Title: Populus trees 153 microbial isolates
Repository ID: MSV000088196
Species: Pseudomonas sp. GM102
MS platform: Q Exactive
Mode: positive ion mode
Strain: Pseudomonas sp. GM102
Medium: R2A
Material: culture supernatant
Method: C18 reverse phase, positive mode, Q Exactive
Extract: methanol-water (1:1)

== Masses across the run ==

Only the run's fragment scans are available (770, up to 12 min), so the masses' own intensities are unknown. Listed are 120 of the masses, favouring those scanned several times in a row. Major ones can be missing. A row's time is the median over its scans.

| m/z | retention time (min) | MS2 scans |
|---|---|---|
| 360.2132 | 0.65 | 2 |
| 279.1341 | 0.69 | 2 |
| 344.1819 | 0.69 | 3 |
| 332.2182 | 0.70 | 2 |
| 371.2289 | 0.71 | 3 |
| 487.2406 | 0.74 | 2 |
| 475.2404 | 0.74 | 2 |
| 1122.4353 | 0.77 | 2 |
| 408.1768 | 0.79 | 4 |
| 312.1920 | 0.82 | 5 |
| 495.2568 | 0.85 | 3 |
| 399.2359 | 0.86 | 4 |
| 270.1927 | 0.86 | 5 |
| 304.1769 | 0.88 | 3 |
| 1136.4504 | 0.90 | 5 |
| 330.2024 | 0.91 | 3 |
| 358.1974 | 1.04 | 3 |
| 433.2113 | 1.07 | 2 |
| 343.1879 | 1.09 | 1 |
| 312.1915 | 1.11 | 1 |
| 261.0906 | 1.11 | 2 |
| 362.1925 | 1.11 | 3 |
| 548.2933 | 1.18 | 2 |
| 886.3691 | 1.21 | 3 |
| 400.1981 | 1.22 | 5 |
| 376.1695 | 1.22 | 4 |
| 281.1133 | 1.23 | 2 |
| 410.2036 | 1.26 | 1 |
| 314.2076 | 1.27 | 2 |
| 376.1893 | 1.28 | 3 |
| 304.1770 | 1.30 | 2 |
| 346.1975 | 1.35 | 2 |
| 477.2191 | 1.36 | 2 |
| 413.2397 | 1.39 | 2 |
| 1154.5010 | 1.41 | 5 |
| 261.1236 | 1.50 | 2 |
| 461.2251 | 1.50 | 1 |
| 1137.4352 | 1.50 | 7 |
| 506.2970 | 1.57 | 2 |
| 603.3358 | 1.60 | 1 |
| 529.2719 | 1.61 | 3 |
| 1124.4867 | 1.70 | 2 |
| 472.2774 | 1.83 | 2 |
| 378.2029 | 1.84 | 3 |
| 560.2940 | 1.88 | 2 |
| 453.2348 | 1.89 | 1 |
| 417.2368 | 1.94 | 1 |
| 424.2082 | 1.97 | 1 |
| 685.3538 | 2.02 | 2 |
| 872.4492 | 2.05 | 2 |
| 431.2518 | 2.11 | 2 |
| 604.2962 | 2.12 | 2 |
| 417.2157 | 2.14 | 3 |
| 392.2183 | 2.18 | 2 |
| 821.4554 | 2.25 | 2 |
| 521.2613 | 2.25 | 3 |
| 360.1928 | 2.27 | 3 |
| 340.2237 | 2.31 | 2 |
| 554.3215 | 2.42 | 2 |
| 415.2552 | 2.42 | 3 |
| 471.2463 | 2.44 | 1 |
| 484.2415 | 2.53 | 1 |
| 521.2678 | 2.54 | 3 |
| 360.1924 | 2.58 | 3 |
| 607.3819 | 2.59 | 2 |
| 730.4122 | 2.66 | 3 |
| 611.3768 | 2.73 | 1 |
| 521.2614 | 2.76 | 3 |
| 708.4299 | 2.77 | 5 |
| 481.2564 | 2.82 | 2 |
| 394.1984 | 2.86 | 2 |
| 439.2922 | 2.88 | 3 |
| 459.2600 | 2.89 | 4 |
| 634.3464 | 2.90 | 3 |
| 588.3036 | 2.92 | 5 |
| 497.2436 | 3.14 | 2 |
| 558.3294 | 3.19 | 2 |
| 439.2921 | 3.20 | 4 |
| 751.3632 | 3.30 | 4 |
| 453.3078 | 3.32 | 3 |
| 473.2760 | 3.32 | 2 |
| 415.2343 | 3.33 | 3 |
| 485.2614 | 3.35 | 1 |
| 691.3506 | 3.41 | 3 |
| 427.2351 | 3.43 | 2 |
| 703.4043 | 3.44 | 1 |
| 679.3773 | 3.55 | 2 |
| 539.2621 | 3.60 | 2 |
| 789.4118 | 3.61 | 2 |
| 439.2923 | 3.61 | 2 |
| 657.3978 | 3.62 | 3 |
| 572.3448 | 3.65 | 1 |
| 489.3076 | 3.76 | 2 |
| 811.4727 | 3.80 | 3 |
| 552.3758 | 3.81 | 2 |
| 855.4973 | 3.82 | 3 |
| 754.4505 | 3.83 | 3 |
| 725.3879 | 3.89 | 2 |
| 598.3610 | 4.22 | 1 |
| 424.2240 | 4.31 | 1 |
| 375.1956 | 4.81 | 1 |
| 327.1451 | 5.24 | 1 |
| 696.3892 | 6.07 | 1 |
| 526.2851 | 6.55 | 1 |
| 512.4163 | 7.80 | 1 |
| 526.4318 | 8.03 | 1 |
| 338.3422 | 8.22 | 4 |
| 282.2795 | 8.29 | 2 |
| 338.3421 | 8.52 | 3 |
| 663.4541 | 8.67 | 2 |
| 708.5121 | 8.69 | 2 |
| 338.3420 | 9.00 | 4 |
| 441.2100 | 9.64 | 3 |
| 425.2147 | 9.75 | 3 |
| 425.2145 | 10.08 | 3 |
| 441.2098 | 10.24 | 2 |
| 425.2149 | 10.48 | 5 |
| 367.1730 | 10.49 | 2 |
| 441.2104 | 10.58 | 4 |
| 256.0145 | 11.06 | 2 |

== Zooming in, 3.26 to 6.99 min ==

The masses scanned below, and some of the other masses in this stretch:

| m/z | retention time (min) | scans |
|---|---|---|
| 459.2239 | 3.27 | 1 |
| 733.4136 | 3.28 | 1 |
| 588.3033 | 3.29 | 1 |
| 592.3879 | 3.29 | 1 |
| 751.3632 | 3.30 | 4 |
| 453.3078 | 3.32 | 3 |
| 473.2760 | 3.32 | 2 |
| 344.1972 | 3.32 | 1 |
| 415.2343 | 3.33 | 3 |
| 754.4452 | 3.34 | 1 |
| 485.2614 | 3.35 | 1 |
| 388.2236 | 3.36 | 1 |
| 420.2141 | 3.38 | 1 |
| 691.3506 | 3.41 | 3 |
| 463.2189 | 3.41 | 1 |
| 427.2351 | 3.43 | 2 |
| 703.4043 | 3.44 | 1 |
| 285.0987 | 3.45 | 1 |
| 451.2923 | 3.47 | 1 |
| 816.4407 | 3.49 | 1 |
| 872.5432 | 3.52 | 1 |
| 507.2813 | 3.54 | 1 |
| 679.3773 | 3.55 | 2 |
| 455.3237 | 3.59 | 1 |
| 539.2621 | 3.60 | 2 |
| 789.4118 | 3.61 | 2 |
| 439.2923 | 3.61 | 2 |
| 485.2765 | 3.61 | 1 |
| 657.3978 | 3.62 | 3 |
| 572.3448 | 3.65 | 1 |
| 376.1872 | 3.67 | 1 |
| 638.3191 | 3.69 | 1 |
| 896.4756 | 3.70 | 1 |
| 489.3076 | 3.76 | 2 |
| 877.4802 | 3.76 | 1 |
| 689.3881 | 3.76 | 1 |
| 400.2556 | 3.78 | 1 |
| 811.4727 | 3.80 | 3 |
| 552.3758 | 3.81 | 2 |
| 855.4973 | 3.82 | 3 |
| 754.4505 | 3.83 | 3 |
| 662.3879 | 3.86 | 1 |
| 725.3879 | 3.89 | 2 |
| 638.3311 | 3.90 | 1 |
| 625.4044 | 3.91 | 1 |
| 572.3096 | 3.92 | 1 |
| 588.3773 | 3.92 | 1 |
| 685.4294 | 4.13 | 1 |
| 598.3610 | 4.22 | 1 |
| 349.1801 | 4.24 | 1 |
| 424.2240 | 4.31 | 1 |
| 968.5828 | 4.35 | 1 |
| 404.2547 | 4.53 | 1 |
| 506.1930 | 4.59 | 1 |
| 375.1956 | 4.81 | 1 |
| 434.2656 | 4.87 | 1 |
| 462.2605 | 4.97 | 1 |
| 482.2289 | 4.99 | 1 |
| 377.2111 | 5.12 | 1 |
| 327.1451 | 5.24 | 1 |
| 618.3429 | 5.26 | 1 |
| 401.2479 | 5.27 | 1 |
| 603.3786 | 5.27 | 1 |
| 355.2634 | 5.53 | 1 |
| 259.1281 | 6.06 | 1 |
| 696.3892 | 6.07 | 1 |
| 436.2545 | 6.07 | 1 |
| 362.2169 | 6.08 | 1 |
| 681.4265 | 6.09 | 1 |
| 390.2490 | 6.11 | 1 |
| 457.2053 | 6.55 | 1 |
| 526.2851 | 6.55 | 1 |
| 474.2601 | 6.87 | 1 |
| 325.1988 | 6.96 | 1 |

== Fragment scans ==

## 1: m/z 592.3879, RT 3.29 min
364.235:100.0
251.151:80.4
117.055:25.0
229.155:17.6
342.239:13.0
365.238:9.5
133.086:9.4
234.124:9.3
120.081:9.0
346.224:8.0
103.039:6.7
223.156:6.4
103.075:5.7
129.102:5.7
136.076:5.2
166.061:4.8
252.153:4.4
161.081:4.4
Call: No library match. Formula: undetermined. Small ions: 136.076 C8H10NO+, 133.086 C6H13O3+, 117.055 C5H9O3+, 103.075 C5H11O2+, 103.039 C4H7O3+.

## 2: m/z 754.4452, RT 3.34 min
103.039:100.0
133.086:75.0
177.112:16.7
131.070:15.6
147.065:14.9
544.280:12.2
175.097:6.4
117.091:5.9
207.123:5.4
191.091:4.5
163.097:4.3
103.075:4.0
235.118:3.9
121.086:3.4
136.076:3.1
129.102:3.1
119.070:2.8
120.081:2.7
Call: C32H68NO18+; most likely C32H64O18 as [M+NH4]+. No structure assigned. Estimated probability 0.87.
Peak assignments:
103.039 C4H7O3+
103.075 C5H11O2+
117.091 C6H13O2+
131.070 C6H11O3+
133.086 C6H13O3+
147.065 C6H11O4+
163.097 C7H15O4+
175.097 C8H15O4+
177.112 C8H17O4+
191.091 C8H15O5+
207.123 C9H19O5+

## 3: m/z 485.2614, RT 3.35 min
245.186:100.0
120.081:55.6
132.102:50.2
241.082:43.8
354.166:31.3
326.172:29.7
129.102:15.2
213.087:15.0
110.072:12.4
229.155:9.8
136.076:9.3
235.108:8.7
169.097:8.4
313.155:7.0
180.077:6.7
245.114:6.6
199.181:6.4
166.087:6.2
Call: Tentative composition C22H37N4O8+. Estimated probability 0.80.
Peak assignments:
110.072 C5H8N3+
132.102 C6H14NO2+
136.076 C8H10NO+
166.087 C9H12NO2+
169.097 C8H13N2O2+
180.077 C8H10N3O2+
199.181 C11H23N2O+
213.087 C9H13N2O4+
229.155 C11H21N2O3+
235.108 C12H15N2O3+
241.082 C10H13N2O5+
245.114 C10H17N2O5+
245.186 C12H25N2O3+
326.172 C15H24N3O5+
354.166 C16H24N3O6+

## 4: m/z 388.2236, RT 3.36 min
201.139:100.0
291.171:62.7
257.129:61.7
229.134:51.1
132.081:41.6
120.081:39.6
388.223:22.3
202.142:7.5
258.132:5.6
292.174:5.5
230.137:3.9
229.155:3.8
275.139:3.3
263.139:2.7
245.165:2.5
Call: C21H30N3O4+; most likely C21H29N3O4 as [M+H]+. No structure assigned. Estimated probability 0.87. Likely class: Carboxylic acids and derivatives.
Peak assignments:
132.081 C9H10N+
201.139 C13H17N2+
229.134 C14H17N2O+
257.129 C15H17N2O2+
291.171 C16H23N2O3+
388.223 C21H30N3O4+ (precursor)

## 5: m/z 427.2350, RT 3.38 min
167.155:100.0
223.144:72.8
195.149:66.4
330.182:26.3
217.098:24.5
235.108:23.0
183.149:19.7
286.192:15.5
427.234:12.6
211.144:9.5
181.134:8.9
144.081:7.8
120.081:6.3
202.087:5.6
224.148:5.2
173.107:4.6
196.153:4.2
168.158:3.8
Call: Tentative composition C23H31N4O4+. Estimated probability 0.65.
Peak assignments:
144.081 C10H10N+
167.155 C10H19N2+
173.107 C11H13N2+
181.134 C10H17N2O+
183.149 C10H19N2O+
195.149 C11H19N2O+
202.087 C12H12NO2+
211.144 C11H19N2O2+
217.098 C12H13N2O2+
223.144 C12H19N2O2+
235.108 C12H15N2O3+
286.192 C17H24N3O+
330.182 C18H24N3O3+
427.234 C23H31N4O4+ (precursor)

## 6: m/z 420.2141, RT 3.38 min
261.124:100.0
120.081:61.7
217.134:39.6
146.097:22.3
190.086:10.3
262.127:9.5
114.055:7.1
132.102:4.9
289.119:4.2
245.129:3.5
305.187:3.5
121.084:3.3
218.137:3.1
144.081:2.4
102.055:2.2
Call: C21H30N3O6+; most likely C21H29N3O6 as [M+H]+. No structure assigned. Estimated probability 0.89.
Peak assignments:
114.055 C5H8NO2+
132.102 C6H14NO2+
146.097 C10H12N+
190.086 C11H12NO2+
217.134 C13H17N2O+
261.124 C14H17N2O3+
289.119 C15H17N2O4+

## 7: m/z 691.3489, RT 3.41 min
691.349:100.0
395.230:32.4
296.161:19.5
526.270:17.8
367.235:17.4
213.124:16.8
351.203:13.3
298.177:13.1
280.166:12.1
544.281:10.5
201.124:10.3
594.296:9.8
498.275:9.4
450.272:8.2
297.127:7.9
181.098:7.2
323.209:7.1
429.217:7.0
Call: Tentative composition C33H51N6O8S+. Estimated probability 0.70.
Peak assignments:
181.098 C9H13N2O2+
201.124 C9H17N2O3+
213.124 C10H17N2O3+
280.166 C14H22N3O3+
296.161 C14H22N3O4+
298.177 C14H24N3O4+
323.209 C16H27N4O3+
351.203 C17H27N4O4+
367.235 C18H31N4O4+
395.230 C19H31N4O5+
429.217 C19H33N4O5S+
450.272 C22H36N5O5+
594.296 C28H44N5O7S+
691.349 C33H51N6O8S+ (precursor)

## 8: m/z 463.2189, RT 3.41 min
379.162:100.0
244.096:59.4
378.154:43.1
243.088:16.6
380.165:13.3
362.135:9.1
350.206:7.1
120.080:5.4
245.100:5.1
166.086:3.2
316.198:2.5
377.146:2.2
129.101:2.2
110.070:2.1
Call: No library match. Formula: undetermined.

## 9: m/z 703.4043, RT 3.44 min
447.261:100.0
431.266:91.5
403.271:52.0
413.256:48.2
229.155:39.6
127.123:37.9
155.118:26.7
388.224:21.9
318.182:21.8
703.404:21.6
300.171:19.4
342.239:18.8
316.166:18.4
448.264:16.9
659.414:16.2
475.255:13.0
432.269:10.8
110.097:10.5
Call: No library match. Formula: undetermined. Precursor loses CO2 to 659.414. Small ions: 155.118 C8H15N2O+, 127.123 C7H15N2+, 110.097 C7H12N+.

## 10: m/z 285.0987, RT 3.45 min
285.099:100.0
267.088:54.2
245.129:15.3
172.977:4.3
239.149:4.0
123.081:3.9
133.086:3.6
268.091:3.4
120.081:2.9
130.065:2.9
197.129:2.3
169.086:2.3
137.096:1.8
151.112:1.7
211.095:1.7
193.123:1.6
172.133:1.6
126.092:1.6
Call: C14H13N4O3+; most likely C14H12N4O3 as [M+H]+. No structure assigned. Estimated probability 0.79.
Peak assignments:
130.065 C9H8N+
267.088 C14H11N4O2+
285.099 C14H13N4O3+ (precursor)

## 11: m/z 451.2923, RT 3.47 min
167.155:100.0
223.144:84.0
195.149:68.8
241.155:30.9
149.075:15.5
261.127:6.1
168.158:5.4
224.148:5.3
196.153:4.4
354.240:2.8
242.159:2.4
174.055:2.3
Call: Tentative composition C23H39N4O5+. Estimated probability 0.73.
Peak assignments:
167.155 C10H19N2+
195.149 C11H19N2O+
223.144 C12H19N2O2+
241.155 C12H21N2O3+

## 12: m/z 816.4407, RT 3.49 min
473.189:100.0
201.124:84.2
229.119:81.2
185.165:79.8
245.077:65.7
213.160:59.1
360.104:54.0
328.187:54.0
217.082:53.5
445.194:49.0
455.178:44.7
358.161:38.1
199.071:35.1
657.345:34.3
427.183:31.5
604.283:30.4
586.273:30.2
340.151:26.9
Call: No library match. Formula: undetermined.

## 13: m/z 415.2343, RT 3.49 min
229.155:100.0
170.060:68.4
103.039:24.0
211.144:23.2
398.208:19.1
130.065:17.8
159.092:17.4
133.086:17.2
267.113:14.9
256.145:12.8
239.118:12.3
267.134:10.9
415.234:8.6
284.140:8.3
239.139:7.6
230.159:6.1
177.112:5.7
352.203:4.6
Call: [M+H]+ of C22H30N4O4; a weak lead is CCC(C)C(NC(=O)C1CCCN1C(=O)C(N)Cc1c[nH]c2ccccc12)C(=O)O or something close to it. Estimated probability 0.51.
Structure candidates for C22H30N4O4 [M+H]+, most likely first:
CCC(C)C(NC(=O)C1CCCN1C(=O)C(N)Cc1c[nH]c2ccccc12)C(=O)O (0.10)
CC(C)CC(NC(=O)C1CCCN1C(=O)C(N)Cc1c[nH]c2ccccc12)C(=O)O (0.06)
not listed (0.84)
Peak assignments:
103.039 C4H7O3+
130.065 C9H8N+
159.092 C10H11N2+
170.060 C11H8NO+
211.144 C11H19N2O2+
229.155 C11H21N2O3+
239.118 C15H15N2O+
239.139 C12H19N2O3+
256.145 C15H18N3O+
267.113 C16H15N2O2+
267.134 C13H19N2O4+
284.140 C16H18N3O2+
352.203 C21H26N3O2+
398.208 C22H28N3O4+
415.234 C22H31N4O4+ (precursor)

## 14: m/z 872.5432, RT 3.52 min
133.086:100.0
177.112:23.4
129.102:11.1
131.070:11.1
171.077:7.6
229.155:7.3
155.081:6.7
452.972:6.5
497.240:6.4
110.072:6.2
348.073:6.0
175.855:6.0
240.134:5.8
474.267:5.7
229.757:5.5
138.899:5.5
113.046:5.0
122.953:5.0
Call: [M+NH4]+ of C38H78O20; best candidate, uncertain: OCCOCCOCCOCCOCCOCCOCCOCCOCCOCCOCCOCCOCCOCCOCCOCCOCCOCCOCCO. This scan alone may not settle the call. Estimated probability 0.52.
Structure candidates for C38H78O20 [M+NH4]+, most likely first:
OCCOCCOCCOCCOCCOCCOCCOCCOCCOCCOCCOCCOCCOCCOCCOCCOCCOCCOCCO (0.52)
not listed (0.48)
Peak assignments:
131.070 C6H11O3+
133.086 C6H13O3+
177.112 C8H17O4+
348.073 C16H14NO8+

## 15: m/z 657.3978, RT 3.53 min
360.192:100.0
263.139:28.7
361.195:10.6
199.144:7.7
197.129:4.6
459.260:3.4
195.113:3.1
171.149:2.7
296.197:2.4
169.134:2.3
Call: Likely CC(C)C(N)C(=O)NC(C(=O)NC(C(=O)N1CCCC1C(=O)N1CCCC1C(=O)NC(Cc1ccccc1)C(=O)O)C(C)C)C(C)C or a close isomer (C34H52N6O7, [M+H]+). Estimated probability 0.72. Likely class: Polypeptides.
Peak assignments:
197.129 C10H17N2O2+
199.144 C10H19N2O2+
263.139 C14H19N2O3+
360.192 C19H26N3O4+

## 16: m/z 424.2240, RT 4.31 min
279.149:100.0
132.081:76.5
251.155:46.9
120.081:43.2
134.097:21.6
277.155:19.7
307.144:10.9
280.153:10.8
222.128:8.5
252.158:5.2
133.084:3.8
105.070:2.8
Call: C24H30N3O4+; most likely C24H29N3O4 as [M+H]+. No structure assigned. Estimated probability 0.85. Likely class: Carboxylic acids and derivatives.
Peak assignments:
132.081 C9H10N+
134.097 C9H12N+
222.128 C16H16N+
251.155 C17H19N2+
277.155 C15H21N2O3+
279.149 C18H19N2O+
307.144 C19H19N2O2+

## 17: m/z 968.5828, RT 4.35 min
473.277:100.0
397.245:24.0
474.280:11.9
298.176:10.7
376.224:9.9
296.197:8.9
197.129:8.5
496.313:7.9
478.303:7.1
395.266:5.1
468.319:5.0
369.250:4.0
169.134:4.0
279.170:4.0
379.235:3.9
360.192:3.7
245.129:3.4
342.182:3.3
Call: [M+H]+ of C49H77N9O11; a weak lead is CC(C)CC(NC(=O)C(Cc1ccccc1)NC(=O)C1CCCN1C(=O)C1CCCN1C(=O)C(NC(=O)C(NC(=O)C(NC(=O)C1CCCN1C(=O)C(N)C(C)O)C(C)C)C(C)C)C(C)C)C(=O)O or something close to it. Estimated probability 0.50. Likely class: Polypeptides.
Structure candidates for C49H77N9O11 [M+H]+, most likely first:
CC(C)CC(NC(=O)C(Cc1ccccc1)NC(=O)C1CCCN1C(=O)C1CCCN1C(=O)C(NC(=O)C(NC(=O)C(NC(=O)C1CCCN1C(=O)C(N)C(C)O)C(C)C)C(C)C)C(C)C)C(=O)O (0.38)
not listed (0.62)
Peak assignments:
169.134 C9H17N2O+
197.129 C10H17N2O2+
296.197 C15H26N3O3+
298.176 C14H24N3O4+

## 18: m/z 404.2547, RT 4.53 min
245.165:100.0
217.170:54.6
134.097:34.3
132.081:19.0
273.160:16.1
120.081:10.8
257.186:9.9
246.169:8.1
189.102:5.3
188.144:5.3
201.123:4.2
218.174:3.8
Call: C22H34N3O4+; most likely C22H33N3O4 as [M+H]+. No structure assigned. Estimated probability 0.88. Likely class: Carboxylic acids and derivatives.
Peak assignments:
132.081 C9H10N+
134.097 C9H12N+
188.144 C13H18N+
189.102 C11H13N2O+
201.123 C9H17N2O3+
217.170 C14H21N2+
245.165 C15H21N2O+
257.186 C13H25N2O3+
273.160 C16H21N2O2+

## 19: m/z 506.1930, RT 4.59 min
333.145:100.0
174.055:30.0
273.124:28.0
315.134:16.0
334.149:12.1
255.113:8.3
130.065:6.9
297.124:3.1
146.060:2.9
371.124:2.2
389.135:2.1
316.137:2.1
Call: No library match. Ranked ion formulas (unconfirmed): C22H33N3NaO7S+ 0.09. Small ions: 130.065 C9H8N+.

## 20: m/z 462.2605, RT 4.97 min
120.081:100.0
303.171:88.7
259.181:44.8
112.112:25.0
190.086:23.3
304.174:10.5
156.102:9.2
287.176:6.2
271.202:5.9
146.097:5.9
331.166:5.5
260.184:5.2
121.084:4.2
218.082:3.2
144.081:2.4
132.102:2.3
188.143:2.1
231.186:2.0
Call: C24H36N3O6+; most likely C24H35N3O6 as [M+H]+. No structure assigned. Estimated probability 0.87. Likely class: Carboxylic acids and derivatives.
Peak assignments:
112.112 C7H14N+
146.097 C10H12N+
156.102 C8H14NO2+
190.086 C11H12NO2+
259.181 C16H23N2O+
271.202 C14H27N2O3+
287.176 C17H23N2O2+
303.171 C17H23N2O3+
331.166 C18H23N2O4+

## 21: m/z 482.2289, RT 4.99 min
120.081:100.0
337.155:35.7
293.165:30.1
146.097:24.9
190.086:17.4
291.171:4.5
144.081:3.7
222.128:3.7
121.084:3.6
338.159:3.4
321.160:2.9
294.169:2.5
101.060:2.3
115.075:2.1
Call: C26H32N3O6+; most likely C26H31N3O6 as [M+H]+. No structure assigned. Estimated probability 0.87.
Peak assignments:
146.097 C10H12N+
190.086 C11H12NO2+
291.171 C16H23N2O3+
293.165 C19H21N2O+
337.155 C20H21N2O3+

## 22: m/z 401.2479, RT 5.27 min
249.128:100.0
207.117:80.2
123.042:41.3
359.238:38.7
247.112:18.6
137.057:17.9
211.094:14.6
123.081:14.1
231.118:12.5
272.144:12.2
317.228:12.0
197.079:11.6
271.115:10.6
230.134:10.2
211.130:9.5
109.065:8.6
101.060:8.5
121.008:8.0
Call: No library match. Formula: undetermined. Precursor loses C2H2O to 359.238. Small ions: 123.081 C8H11O+, 109.065 C7H9O+, 101.060 C5H9O2+.

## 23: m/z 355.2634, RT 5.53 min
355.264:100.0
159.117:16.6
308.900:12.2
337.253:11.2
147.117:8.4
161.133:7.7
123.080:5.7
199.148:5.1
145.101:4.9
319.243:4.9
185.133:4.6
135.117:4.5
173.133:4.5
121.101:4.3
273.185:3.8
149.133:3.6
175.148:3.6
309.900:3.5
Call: C24H35O2+; most likely C24H38O4 as [M+H-2H2O]+. No structure assigned. Estimated probability 0.78. Likely class: Steroids and steroid derivatives.
Peak assignments:
121.101 C9H13+
123.080 C8H11O+
135.117 C10H15+
145.101 C11H13+
147.117 C11H15+
149.133 C11H17+
159.117 C12H15+
161.133 C12H17+
173.133 C13H17+
175.148 C13H19+
185.133 C14H17+
199.148 C15H19+
273.185 C18H25O2+
319.243 C24H31+
337.253 C24H33O+
355.264 C24H35O2+ (precursor)

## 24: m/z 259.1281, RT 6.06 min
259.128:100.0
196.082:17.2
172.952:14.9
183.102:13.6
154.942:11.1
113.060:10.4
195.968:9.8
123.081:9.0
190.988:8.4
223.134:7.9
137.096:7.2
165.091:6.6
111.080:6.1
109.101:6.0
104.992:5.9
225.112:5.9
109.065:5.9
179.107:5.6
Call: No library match. Formula: undetermined. Small ions: 123.081 C8H11O+, 113.060 C6H9O2+, 111.080 C7H11O+, 109.065 C7H9O+.

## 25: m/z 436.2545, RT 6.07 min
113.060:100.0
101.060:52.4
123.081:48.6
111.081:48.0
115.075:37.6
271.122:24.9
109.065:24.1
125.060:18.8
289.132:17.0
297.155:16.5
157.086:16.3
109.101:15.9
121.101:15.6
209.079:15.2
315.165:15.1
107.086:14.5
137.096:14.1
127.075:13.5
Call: C20H38NO9+; most likely C20H34O9 as [M+NH4]+. No structure assigned. Estimated probability 0.88.
Peak assignments:
101.060 C5H9O2+
107.086 C8H11+
109.065 C7H9O+
109.101 C8H13+
111.081 C7H11O+
113.060 C6H9O2+
115.075 C6H11O2+
121.101 C9H13+
123.081 C8H11O+
125.060 C7H9O2+
127.075 C7H11O2+
137.096 C9H13O+
157.086 C8H13O3+
297.155 C12H25O8+
315.165 C12H27O9+

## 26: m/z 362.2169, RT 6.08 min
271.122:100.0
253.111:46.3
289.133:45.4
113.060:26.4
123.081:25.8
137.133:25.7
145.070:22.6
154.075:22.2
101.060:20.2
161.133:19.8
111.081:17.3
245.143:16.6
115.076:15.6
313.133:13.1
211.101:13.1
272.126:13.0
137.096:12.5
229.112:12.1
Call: Tentative composition C17H32NO7+. This scan alone may not settle the call. Some main peaks are unassigned, so the spectrum may be mixed.

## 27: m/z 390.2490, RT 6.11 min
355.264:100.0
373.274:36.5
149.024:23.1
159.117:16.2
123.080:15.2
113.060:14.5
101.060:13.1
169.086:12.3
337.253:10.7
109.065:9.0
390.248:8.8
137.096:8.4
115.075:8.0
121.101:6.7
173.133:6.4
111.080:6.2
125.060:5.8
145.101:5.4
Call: Tentative composition C19H36NO7+. This scan alone may not settle the call. Some main peaks are unassigned, so the spectrum may be mixed.

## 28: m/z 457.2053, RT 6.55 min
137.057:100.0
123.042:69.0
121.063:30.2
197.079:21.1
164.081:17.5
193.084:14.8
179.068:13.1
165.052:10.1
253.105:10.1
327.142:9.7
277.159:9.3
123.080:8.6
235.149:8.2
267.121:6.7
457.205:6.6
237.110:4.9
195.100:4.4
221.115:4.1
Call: C20H34NaO10+; most likely C20H34O10 as [M+Na]+. No structure assigned. Estimated probability 0.83.
Peak assignments:
121.063 C6H10NaO+
123.042 C5H8NaO2+
123.080 C8H11O+
137.057 C6H10NaO2+
165.052 C7H10NaO3+
179.068 C8H12NaO3+
193.084 C9H14NaO3+
195.100 C9H16NaO3+
197.079 C8H14NaO4+
221.115 C11H18NaO3+
235.149 C18H19+
237.110 C11H18NaO4+
253.105 C11H18NaO5+
267.121 C12H20NaO5+
327.142 C14H24NaO7+
457.205 C20H34NaO10+ (precursor)

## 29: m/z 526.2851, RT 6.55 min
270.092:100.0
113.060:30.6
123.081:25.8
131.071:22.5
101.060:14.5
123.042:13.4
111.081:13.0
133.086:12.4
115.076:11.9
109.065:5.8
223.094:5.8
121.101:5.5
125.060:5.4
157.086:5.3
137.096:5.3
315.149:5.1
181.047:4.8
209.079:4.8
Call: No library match. Formula: undetermined. Small ions: 157.086 C8H13O3+, 137.096 C9H13O+, 133.086 C6H13O3+, 131.071 C6H11O3+, 125.060 C7H9O2+, 123.081 C8H11O+, 121.101 C9H13+, 115.076 C6H11O2+, 113.060 C6H9O2+, 111.081 C7H11O+, 109.065 C7H9O+, 101.060 C5H9O2+.

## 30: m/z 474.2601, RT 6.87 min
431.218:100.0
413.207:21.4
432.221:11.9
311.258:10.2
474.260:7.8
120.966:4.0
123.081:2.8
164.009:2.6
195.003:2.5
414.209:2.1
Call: Tentatively the lipid LPE 16:1 (C21H42NO7P, [M+Na]+). Estimated probability 0.52.
Peak assignments:
311.258 C19H35O3+
413.207 C19H35NaO6P+
431.218 C19H37NaO7P+
474.260 C21H42NNaO7P+ (precursor)

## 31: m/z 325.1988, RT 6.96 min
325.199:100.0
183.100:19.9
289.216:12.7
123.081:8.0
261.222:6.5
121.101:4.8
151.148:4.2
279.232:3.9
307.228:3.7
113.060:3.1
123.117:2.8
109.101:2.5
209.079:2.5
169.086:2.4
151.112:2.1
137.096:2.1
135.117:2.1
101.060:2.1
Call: C16H30NaO5+; most likely C16H30O5 as [M+Na]+. No structure assigned. Estimated probability 0.75.
Peak assignments:
101.060 C5H9O2+
109.101 C8H13+
113.060 C6H9O2+
121.101 C9H13+
123.081 C8H11O+
123.117 C9H15+
135.117 C10H15+
137.096 C9H13O+
151.112 C10H15O+
151.148 C11H19+
169.086 C9H13O3+
183.100 C8H16NaO3+
209.079 C9H14NaO4+
325.199 C16H30NaO5+ (precursor)

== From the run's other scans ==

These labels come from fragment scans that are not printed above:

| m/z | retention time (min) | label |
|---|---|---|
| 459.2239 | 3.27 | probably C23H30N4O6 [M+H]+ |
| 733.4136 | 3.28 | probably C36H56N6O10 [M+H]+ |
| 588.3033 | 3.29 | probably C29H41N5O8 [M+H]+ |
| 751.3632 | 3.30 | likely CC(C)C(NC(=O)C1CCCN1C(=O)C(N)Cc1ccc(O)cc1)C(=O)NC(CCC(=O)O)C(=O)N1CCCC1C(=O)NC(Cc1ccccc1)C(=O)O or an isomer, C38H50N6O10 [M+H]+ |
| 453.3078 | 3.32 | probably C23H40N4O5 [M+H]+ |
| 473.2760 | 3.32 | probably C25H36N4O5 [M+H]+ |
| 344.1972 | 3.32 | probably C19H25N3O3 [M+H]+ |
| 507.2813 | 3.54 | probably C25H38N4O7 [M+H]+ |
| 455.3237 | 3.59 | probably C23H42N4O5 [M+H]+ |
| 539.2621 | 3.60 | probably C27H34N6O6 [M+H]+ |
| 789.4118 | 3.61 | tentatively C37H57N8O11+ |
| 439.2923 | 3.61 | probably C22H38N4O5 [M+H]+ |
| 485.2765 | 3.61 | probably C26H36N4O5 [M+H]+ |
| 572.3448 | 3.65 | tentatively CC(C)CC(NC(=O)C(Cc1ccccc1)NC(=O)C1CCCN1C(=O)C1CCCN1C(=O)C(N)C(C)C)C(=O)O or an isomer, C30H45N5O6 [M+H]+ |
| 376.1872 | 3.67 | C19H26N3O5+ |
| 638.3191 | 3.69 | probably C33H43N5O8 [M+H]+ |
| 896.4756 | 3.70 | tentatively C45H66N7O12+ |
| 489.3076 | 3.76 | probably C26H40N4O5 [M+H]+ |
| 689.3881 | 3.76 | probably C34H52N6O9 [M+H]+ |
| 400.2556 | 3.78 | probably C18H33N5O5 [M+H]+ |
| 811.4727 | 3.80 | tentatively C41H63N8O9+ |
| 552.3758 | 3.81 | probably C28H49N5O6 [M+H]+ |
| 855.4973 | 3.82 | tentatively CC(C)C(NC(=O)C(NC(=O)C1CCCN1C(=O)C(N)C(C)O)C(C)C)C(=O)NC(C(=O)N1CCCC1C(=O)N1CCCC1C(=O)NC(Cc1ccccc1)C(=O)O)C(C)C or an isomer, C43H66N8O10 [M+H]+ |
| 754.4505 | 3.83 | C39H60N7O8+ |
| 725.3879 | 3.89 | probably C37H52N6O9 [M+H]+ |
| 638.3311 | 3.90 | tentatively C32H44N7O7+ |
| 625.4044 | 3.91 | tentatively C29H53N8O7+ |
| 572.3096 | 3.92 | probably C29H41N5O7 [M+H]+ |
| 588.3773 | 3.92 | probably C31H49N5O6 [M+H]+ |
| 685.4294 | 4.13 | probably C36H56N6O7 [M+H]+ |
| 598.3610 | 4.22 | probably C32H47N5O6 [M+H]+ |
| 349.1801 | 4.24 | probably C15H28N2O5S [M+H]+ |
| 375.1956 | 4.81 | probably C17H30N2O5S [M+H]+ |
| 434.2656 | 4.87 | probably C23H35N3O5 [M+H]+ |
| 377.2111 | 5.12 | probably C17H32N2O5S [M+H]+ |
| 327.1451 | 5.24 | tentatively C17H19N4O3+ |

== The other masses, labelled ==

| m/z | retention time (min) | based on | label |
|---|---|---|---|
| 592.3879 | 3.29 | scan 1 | unknown |
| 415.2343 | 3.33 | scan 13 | tentatively CCC(C)C(NC(=O)C1CCCN1C(=O)C(N)Cc1c[nH]c2ccccc12)C(=O)O or an isomer, C22H30N4O4 [M+H]+ |
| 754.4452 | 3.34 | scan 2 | probably C32H64O18 [M+NH4]+ |
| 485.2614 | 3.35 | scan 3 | tentatively C22H37N4O8+ |
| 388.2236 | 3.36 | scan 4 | probably C21H29N3O4 [M+H]+ |
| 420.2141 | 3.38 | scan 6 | probably C21H29N3O6 [M+H]+ |
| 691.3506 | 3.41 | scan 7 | tentatively C33H51N6O8S+ |
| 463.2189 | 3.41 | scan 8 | unknown |
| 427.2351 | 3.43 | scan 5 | tentatively C23H31N4O4+ |
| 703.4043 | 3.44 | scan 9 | unknown |
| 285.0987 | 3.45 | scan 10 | probably C14H12N4O3 [M+H]+ |
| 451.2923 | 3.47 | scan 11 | tentatively C23H39N4O5+ |
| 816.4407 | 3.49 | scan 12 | unknown |
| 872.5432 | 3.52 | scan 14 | tentatively OCCOCCOCCOCCOCCOCCOCCOCCOCCOCCOCCOCCOCCOCCOCCOCCOCCOCCOCCO, C38H78O20 [M+NH4]+, usually a lab contaminant |
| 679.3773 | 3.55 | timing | probably [M+Na]+ of the molecule that gives 657.3978 (C34H52N6O7) |
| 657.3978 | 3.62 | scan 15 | likely CC(C)C(N)C(=O)NC(C(=O)NC(C(=O)N1CCCC1C(=O)N1CCCC1C(=O)NC(Cc1ccccc1)C(=O)O)C(C)C)C(C)C or an isomer, C34H52N6O7 [M+H]+ |
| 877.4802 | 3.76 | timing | probably [M+Na]+ of the molecule that gives 855.4973 (C43H66N8O10) |
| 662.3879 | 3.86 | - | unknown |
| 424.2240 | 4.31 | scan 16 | probably C24H29N3O4 [M+H]+ |
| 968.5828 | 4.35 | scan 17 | tentatively CC(C)CC(NC(=O)C(Cc1ccccc1)NC(=O)C1CCCN1C(=O)C1CCCN1C(=O)C(NC(=O)C(NC(=O)C(NC(=O)C1CCCN1C(=O)C(N)C(C)O)C(C)C)C(C)C)C(C)C)C(=O)O or an isomer, C49H77N9O11 [M+H]+ |
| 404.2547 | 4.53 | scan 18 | probably C22H33N3O4 [M+H]+ |
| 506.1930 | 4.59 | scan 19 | unknown |
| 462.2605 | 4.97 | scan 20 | probably C24H35N3O6 [M+H]+ |
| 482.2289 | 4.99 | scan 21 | probably C26H31N3O6 [M+H]+ |
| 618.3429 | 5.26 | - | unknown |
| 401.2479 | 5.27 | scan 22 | unknown |
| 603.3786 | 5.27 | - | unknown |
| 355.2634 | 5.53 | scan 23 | probably C24H38O4 [M+H-2H2O]+ |
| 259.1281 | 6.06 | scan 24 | unknown |
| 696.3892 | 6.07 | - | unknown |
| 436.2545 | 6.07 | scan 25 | probably C20H34O9 [M+NH4]+ |
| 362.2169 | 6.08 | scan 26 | tentatively C17H32NO7+ (the spectrum may be mixed) |
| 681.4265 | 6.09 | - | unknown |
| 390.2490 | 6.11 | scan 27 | tentatively C19H36NO7+ (the spectrum may be mixed) |
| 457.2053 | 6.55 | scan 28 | probably C20H34O10 [M+Na]+ |
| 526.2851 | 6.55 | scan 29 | unknown |
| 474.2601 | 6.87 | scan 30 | tentatively LPE 16:1, C21H42NO7P [M+Na]+ |
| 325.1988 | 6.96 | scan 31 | probably C16H30O5 [M+Na]+ |

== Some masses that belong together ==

- At 3.62 min, 2 masses probably come from one molecule, likely CC(C)C(N)C(=O)NC(C(=O)NC(C(=O)N1CCCC1C(=O)N1CCCC1C(=O)NC(Cc1ccccc1)C(=O)O)C(C)C)C(C)C or an isomer (C34H52N6O7): 657.3978 [M+H]+ and 679.3773 [M+Na]+.
- At 3.82 min, 2 masses probably come from one molecule, tentatively CC(C)C(NC(=O)C(NC(=O)C1CCCN1C(=O)C(N)C(C)O)C(C)C)C(=O)NC(C(=O)N1CCCC1C(=O)N1CCCC1C(=O)NC(Cc1ccccc1)C(=O)O)C(C)C or an isomer (C43H66N8O10): 855.4973 [M+H]+ and 877.4802 [M+Na]+.